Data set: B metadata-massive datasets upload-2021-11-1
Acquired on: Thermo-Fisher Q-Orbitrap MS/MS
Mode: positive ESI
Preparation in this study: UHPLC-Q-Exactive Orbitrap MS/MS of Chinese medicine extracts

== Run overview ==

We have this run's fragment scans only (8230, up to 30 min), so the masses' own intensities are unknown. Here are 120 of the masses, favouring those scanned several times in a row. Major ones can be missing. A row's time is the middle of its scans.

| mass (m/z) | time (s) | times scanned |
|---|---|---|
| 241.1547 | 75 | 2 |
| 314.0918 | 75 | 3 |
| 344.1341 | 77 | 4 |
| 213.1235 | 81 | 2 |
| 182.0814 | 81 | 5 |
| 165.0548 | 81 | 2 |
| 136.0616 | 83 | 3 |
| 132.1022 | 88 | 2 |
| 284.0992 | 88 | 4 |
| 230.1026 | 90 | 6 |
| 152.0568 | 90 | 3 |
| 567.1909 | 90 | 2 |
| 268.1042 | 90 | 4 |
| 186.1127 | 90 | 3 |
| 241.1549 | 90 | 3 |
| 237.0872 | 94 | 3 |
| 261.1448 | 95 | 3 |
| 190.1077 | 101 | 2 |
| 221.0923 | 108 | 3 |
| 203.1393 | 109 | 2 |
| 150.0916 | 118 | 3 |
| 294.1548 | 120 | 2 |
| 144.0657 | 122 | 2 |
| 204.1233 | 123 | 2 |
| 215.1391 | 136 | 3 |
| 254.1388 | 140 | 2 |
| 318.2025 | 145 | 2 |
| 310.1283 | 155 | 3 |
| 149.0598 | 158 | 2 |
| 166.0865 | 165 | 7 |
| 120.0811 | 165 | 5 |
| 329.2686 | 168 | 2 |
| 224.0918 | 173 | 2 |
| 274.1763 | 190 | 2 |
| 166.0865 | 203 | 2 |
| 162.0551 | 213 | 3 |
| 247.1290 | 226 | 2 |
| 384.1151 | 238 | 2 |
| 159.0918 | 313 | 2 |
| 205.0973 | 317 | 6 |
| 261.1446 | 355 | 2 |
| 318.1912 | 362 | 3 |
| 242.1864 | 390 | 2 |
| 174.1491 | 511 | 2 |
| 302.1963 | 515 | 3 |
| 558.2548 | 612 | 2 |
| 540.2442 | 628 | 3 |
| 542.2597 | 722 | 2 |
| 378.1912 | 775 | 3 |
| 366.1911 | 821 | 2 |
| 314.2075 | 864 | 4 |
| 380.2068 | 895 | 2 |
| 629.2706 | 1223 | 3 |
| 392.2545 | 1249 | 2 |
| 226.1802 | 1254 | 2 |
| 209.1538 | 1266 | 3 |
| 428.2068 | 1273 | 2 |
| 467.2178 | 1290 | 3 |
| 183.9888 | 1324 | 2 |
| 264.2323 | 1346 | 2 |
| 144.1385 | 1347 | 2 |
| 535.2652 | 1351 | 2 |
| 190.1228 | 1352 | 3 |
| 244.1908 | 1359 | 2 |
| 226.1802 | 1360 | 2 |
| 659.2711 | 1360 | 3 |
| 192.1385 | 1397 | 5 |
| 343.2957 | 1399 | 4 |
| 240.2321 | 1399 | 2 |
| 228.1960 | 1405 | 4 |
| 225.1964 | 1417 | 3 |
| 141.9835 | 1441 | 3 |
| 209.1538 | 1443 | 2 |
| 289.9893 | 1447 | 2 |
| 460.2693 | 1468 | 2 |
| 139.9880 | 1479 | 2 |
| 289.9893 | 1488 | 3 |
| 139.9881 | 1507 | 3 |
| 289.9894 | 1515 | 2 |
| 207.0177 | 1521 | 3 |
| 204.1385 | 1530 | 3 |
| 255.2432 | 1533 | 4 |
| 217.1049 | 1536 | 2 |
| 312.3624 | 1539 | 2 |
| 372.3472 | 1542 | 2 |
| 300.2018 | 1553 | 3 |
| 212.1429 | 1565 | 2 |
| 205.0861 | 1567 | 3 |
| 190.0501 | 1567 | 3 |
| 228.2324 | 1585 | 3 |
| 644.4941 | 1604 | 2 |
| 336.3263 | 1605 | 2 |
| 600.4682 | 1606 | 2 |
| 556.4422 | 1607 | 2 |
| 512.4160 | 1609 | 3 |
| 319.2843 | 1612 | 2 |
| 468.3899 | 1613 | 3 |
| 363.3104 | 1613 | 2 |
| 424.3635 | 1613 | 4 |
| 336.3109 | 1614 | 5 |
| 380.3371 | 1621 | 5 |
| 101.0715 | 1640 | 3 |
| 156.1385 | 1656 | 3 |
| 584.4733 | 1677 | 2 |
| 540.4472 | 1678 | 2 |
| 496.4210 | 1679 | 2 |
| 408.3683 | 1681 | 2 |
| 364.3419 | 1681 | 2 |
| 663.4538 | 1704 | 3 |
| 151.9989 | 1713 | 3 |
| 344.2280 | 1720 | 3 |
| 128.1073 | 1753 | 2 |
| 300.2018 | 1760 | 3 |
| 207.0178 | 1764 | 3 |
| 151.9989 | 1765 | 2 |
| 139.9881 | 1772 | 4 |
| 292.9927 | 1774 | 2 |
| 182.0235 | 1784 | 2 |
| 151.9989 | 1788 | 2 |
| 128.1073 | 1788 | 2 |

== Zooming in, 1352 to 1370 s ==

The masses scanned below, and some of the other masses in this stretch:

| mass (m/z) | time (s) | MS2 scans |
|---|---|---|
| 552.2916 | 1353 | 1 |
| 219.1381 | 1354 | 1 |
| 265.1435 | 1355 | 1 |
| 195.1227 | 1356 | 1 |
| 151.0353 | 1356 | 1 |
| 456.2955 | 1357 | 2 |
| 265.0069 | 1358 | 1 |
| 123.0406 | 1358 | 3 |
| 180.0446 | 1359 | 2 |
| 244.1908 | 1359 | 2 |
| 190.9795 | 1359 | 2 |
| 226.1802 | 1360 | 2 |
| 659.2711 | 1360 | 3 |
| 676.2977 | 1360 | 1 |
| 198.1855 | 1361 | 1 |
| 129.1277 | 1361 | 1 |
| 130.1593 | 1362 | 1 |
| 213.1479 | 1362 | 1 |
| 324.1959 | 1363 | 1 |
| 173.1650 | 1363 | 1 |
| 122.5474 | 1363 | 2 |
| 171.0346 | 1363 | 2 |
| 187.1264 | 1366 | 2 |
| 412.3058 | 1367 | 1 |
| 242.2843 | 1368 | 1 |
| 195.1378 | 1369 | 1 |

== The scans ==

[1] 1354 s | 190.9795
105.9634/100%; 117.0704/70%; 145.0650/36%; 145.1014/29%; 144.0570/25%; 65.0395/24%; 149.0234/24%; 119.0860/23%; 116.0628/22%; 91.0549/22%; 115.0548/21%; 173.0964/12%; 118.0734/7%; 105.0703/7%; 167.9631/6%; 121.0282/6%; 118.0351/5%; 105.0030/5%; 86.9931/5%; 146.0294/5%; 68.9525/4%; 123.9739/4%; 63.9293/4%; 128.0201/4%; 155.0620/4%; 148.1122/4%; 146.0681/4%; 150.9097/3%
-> Formula: undetermined. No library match.

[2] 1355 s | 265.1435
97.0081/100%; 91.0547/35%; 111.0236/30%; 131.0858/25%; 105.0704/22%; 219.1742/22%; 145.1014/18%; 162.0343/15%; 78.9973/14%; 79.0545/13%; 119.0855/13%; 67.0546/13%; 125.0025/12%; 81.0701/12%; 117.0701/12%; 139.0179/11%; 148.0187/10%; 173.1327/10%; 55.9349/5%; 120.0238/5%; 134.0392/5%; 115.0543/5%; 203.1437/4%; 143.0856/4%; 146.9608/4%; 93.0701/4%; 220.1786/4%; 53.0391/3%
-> C15H21O4+; most likely C15H20O4 as [M+H]+. No structure assigned. Estimated probability 0.87.
Peaks:
  m/z 67.0546 C5H7+
  m/z 79.0545 C6H7+
  m/z 81.0701 C6H9+
  m/z 91.0547 C7H7+
  m/z 93.0701 C7H9+
  m/z 105.0704 C8H9+
  m/z 115.0543 C9H7+
  m/z 117.0701 C9H9+
  m/z 119.0855 C9H11+
  m/z 131.0858 C10H11+
  m/z 143.0856 C11H11+
  m/z 145.1014 C11H13+
  m/z 173.1327 C13H17+
  m/z 203.1437 C14H19O+

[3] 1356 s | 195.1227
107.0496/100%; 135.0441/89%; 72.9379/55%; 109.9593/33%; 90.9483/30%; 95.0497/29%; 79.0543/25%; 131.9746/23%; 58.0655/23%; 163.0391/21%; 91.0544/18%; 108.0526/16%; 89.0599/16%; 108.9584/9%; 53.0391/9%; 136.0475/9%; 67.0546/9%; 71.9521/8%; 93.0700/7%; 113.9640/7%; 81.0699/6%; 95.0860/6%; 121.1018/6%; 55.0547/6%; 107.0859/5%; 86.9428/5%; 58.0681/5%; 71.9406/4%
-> Tentative composition C8H19O5+. Some main peaks are unassigned, so the spectrum may be mixed.

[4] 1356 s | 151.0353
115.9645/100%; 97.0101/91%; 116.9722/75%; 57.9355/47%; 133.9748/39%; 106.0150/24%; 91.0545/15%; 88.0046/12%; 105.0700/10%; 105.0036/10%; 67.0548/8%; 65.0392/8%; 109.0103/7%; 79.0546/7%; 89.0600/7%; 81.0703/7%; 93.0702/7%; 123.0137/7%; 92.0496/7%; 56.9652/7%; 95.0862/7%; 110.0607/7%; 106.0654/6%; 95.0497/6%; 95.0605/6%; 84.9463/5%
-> Losses from the precursor: CH3NO to 106.0150. Low-mass fragments fit 95.0497 C6H7O+, 79.0546 C6H7+, 67.0548 C5H7+, 65.0392 C5H5+. Formula: undetermined. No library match.

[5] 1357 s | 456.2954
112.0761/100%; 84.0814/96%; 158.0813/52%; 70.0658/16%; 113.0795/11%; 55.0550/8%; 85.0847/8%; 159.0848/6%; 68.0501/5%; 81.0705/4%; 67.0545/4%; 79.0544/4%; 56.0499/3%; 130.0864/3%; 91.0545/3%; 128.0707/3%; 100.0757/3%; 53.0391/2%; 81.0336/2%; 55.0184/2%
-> Candidate ion formulas, none certain: C24H42NO7+, score 0.60. Assuming C24H42NO7+: peaks explained: 158.0813 C7H12NO3+, 55.0550 C4H7+. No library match.

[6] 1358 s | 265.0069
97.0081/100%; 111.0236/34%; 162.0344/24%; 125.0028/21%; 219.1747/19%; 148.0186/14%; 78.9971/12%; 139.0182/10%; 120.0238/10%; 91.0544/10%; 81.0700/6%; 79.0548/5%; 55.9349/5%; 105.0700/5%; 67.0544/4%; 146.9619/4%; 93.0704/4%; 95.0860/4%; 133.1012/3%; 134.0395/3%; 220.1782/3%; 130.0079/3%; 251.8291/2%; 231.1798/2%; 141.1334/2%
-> Formula: undetermined. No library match.

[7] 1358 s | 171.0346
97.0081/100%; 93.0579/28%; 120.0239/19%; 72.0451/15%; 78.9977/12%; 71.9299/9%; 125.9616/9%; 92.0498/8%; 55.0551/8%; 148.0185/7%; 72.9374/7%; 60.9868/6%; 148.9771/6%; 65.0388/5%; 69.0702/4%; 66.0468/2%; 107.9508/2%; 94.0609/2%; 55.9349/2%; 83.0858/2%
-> Low-mass fragments fit 92.0498 C6H6N+. Formula: undetermined. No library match.

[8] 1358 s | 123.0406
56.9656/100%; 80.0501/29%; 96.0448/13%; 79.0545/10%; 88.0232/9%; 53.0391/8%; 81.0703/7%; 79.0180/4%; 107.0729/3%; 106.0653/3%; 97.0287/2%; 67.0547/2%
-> Low-mass fragments fit 53.0391 C4H5+. Formula: undetermined. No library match.

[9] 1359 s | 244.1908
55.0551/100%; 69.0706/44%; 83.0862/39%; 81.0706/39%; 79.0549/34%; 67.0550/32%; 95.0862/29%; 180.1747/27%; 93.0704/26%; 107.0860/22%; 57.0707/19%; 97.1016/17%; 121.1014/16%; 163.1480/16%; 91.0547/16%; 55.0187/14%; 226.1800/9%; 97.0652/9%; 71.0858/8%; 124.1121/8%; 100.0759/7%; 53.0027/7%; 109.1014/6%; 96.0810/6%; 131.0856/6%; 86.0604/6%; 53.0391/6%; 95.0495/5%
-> C13H26NO3+; most likely C13H25NO3 as [M+H]+. No structure assigned. Estimated probability 0.89.
Peaks:
  m/z 53.0027 C3HO+
  m/z 53.0391 C4H5+
  m/z 55.0187 C3H3O+
  m/z 55.0551 C4H7+
  m/z 57.0707 C4H9+
  m/z 67.0550 C5H7+
  m/z 69.0706 C5H9+
  m/z 71.0858 C5H11+
  m/z 79.0549 C6H7+
  m/z 81.0706 C6H9+
  m/z 83.0862 C6H11+
  m/z 86.0604 C4H8NO+
  m/z 91.0547 C7H7+
  m/z 93.0704 C7H9+
  m/z 95.0495 C6H7O+
  m/z 95.0862 C7H11+
  m/z 96.0810 C6H10N+
  m/z 97.0652 C6H9O+
  m/z 97.1016 C7H13+
  m/z 100.0759 C5H10NO+
  m/z 107.0860 C8H11+
  m/z 109.1014 C8H13+
  m/z 121.1014 C9H13+
  m/z 124.1121 C8H14N+
  m/z 131.0856 C10H11+
  m/z 163.1480 C12H19+
  m/z 180.1747 C12H22N+
  m/z 226.1800 C13H24NO2+

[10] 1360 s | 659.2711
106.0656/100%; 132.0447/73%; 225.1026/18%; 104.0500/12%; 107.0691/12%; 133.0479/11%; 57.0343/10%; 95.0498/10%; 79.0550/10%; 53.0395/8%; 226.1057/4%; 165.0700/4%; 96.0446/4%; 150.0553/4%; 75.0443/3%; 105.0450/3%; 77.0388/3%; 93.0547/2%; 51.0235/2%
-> Composition C35H39N4O9+; not identified further. This ion alone may not settle the call. Estimated probability 0.95.
Peaks:
  m/z 53.0395 C4H5+
  m/z 57.0343 C3H5O+
  m/z 79.0550 C6H7+
  m/z 95.0498 C6H7O+
  m/z 96.0446 C5H6NO+
  m/z 104.0500 C7H6N+
  m/z 106.0656 C7H8N+
  m/z 132.0447 C8H6NO+
  m/z 165.0700 C13H9+
  m/z 225.1026 C14H13N2O+

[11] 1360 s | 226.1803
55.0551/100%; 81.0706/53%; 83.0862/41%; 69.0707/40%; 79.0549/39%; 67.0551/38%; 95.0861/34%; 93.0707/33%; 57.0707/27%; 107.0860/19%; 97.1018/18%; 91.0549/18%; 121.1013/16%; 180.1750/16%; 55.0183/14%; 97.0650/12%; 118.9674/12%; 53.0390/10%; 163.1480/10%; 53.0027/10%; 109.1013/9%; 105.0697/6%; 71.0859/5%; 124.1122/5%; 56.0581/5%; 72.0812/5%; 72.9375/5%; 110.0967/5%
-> Comes out with scan 9, and together they fit one molecule, C13H25NO3, as [M+H]+ there and [M+H-H2O]+ here. That would make the ion C13H24NO2+.
Peaks:
  m/z 53.0027 C3HO+
  m/z 53.0390 C4H5+
  m/z 55.0183 C3H3O+
  m/z 55.0551 C4H7+
  m/z 57.0707 C4H9+
  m/z 67.0551 C5H7+
  m/z 69.0707 C5H9+
  m/z 71.0859 C5H11+
  m/z 72.0812 C4H10N+
  m/z 79.0549 C6H7+
  m/z 81.0706 C6H9+
  m/z 83.0862 C6H11+
  m/z 91.0549 C7H7+
  m/z 93.0707 C7H9+
  m/z 95.0861 C7H11+
  m/z 97.0650 C6H9O+
  m/z 97.1018 C7H13+
  m/z 105.0697 C8H9+
  m/z 107.0860 C8H11+
  m/z 109.1013 C8H13+
  m/z 110.0967 C7H12N+
  m/z 121.1013 C9H13+
  m/z 124.1122 C8H14N+
  m/z 163.1480 C12H19+
  m/z 180.1750 C12H22N+

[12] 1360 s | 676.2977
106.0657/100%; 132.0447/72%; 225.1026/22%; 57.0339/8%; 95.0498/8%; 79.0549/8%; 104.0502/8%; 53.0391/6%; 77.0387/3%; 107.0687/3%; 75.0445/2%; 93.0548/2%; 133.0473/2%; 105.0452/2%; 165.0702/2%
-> C35H42N5O9+; most likely C35H38N4O9 as [M+NH4]+. No structure assigned. Estimated probability 0.89.
Peaks:
  m/z 53.0391 C4H5+
  m/z 57.0339 C3H5O+
  m/z 79.0549 C6H7+
  m/z 95.0498 C6H7O+
  m/z 104.0502 C7H6N+
  m/z 106.0657 C7H8N+
  m/z 132.0447 C8H6NO+
  m/z 225.1026 C14H13N2O+
Candidates for C35H38N4O9 [M+NH4]+, with the chance of each:
  O=C(Nc1ccc(Cc2ccc(NC(=O)OCC(O)CO)cc2)cc1)Nc1ccc(Cc2ccc(NC(=O)OCC(O)CO)cc2)cc1 (in silico): 20%
  something else: 80%

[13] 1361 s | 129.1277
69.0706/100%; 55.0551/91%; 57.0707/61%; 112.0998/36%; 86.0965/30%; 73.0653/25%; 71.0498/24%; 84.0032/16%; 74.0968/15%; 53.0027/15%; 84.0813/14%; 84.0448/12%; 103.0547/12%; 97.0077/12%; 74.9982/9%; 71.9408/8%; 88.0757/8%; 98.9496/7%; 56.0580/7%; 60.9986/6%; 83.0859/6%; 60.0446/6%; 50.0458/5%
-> Losses from the precursor: C4H8 to 73.0653. Low-mass fragments fit 86.0965 C5H12N+, 84.0813 C5H10N+, 83.0859 C6H11+, 74.0968 C4H12N+, 73.0653 C4H9O+. Commonly read as 86.0965 (leucine or isoleucine immonium), though other structures fit. Formula: undetermined. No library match.

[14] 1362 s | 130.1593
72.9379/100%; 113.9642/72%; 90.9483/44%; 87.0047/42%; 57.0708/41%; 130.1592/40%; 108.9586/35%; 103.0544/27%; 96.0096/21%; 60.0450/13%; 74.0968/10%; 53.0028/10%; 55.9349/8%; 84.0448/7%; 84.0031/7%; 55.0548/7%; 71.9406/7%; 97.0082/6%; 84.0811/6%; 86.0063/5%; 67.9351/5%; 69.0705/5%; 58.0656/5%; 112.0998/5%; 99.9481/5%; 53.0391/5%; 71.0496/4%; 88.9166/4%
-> Composition C8H20N+; not identified further. May be an in-source fragment. Some main peaks are unassigned, so the spectrum may be mixed.

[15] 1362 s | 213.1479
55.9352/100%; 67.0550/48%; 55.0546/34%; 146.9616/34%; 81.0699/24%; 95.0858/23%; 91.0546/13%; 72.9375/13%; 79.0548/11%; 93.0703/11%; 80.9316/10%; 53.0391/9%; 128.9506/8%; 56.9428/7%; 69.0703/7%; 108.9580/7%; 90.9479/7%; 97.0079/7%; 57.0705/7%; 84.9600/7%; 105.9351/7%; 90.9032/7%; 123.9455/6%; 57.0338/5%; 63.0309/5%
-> Low-mass fragments fit 95.0858 C7H11+, 93.0703 C7H9+, 81.0699 C6H9+, 79.0548 C6H7+, 69.0703 C5H9+, 55.0546 C4H7+, 53.0391 C4H5+. Formula: undetermined. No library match.

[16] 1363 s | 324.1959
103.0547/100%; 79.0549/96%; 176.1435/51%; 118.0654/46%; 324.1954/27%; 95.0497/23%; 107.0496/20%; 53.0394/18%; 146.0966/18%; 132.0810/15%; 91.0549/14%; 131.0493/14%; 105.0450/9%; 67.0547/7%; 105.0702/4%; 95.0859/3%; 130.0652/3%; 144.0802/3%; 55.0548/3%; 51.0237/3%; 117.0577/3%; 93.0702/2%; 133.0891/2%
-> Composition C21H26NO2+; not identified further. Estimated probability 0.99.
Peaks:
  m/z 53.0394 C4H5+
  m/z 67.0547 C5H7+
  m/z 79.0549 C6H7+
  m/z 91.0549 C7H7+
  m/z 95.0497 C6H7O+
  m/z 103.0547 C8H7+
  m/z 105.0702 C8H9+
  m/z 107.0496 C7H7O+
  m/z 118.0654 C8H8N+
  m/z 131.0493 C9H7O+
  m/z 132.0810 C9H10N+
  m/z 146.0966 C10H12N+
  m/z 176.1435 C12H18N+
  m/z 324.1954 C21H26NO2+ precursor

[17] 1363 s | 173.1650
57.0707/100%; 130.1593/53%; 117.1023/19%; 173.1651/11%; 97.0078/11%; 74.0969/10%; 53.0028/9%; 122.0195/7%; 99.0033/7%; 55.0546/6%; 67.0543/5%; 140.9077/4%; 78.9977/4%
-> C9H21N2O+; most likely C9H20N2O as [M+H]+. No structure assigned. Estimated probability 0.95.
Peaks:
  m/z 53.0028 C3HO+
  m/z 55.0546 C4H7+
  m/z 57.0707 C4H9+
  m/z 67.0543 C5H7+
  m/z 74.0969 C4H12N+
  m/z 117.1023 C5H13N2O+
  m/z 130.1593 C8H20N+
  m/z 173.1651 C9H21N2O+ precursor
Candidates for C9H20N2O [M+H]+, with the chance of each:
  1,1-dibutylurea, CCCCN(CCCC)C(N)=O: 26%
  something else: 74%

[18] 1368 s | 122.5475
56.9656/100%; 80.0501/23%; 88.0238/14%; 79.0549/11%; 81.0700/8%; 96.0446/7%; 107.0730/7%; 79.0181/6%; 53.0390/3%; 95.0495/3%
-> Formula: undetermined. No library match.

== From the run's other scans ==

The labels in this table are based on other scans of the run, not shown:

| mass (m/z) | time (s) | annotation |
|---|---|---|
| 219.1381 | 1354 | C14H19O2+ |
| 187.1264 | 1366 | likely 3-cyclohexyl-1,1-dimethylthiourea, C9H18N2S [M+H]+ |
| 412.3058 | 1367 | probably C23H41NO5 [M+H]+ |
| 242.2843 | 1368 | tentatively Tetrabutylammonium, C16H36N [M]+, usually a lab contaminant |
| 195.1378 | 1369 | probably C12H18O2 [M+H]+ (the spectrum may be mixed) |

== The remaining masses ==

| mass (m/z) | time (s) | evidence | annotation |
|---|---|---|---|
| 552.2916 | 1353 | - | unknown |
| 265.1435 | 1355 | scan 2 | probably C15H20O4 [M+H]+ |
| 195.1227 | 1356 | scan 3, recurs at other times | tentatively C8H19O5+ (the spectrum may be mixed) (perhaps background, or a peak's tail) |
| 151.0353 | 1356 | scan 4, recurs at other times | unknown (perhaps background, or a peak's tail) |
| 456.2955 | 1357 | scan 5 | unknown |
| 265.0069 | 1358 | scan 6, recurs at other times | unknown (perhaps background, or a peak's tail) |
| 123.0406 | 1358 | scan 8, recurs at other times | unknown (perhaps background, or a peak's tail) |
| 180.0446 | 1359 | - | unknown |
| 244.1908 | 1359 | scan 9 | probably C13H25NO3 [M+H]+ |
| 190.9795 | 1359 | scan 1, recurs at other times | unknown (perhaps background, or a peak's tail) |
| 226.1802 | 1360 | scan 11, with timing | probably [M+H-H2O]+ of the molecule that gives 244.1908 (C13H25NO3) |
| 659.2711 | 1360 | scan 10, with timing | probably [M+H]+ of the molecule that gives 676.2977 (C35H38N4O9) |
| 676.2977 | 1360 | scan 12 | probably C35H38N4O9 [M+NH4]+ |
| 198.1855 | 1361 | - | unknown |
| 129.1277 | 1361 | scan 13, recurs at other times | unknown (perhaps background, or a peak's tail) |
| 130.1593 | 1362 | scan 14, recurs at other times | probably C8H20N+ (the spectrum may be mixed) (perhaps background, or a peak's tail) |
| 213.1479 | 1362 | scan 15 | unknown |
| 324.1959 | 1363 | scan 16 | C21H26NO2+ |
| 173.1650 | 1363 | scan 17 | probably C9H20N2O [M+H]+ |
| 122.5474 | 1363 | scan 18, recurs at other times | unknown (perhaps background, or a peak's tail) |
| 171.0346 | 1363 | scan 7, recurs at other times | unknown (perhaps background, or a peak's tail) |

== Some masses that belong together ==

- At 1359 s, 2 masses probably come from one molecule, C13H25NO3: 244.1908 [M+H]+ and 226.1802 [M+H-H2O]+.
- At 1360 s, 2 masses probably come from one molecule, C35H38N4O9: 676.2977 [M+NH4]+ and 659.2711 [M+H]+.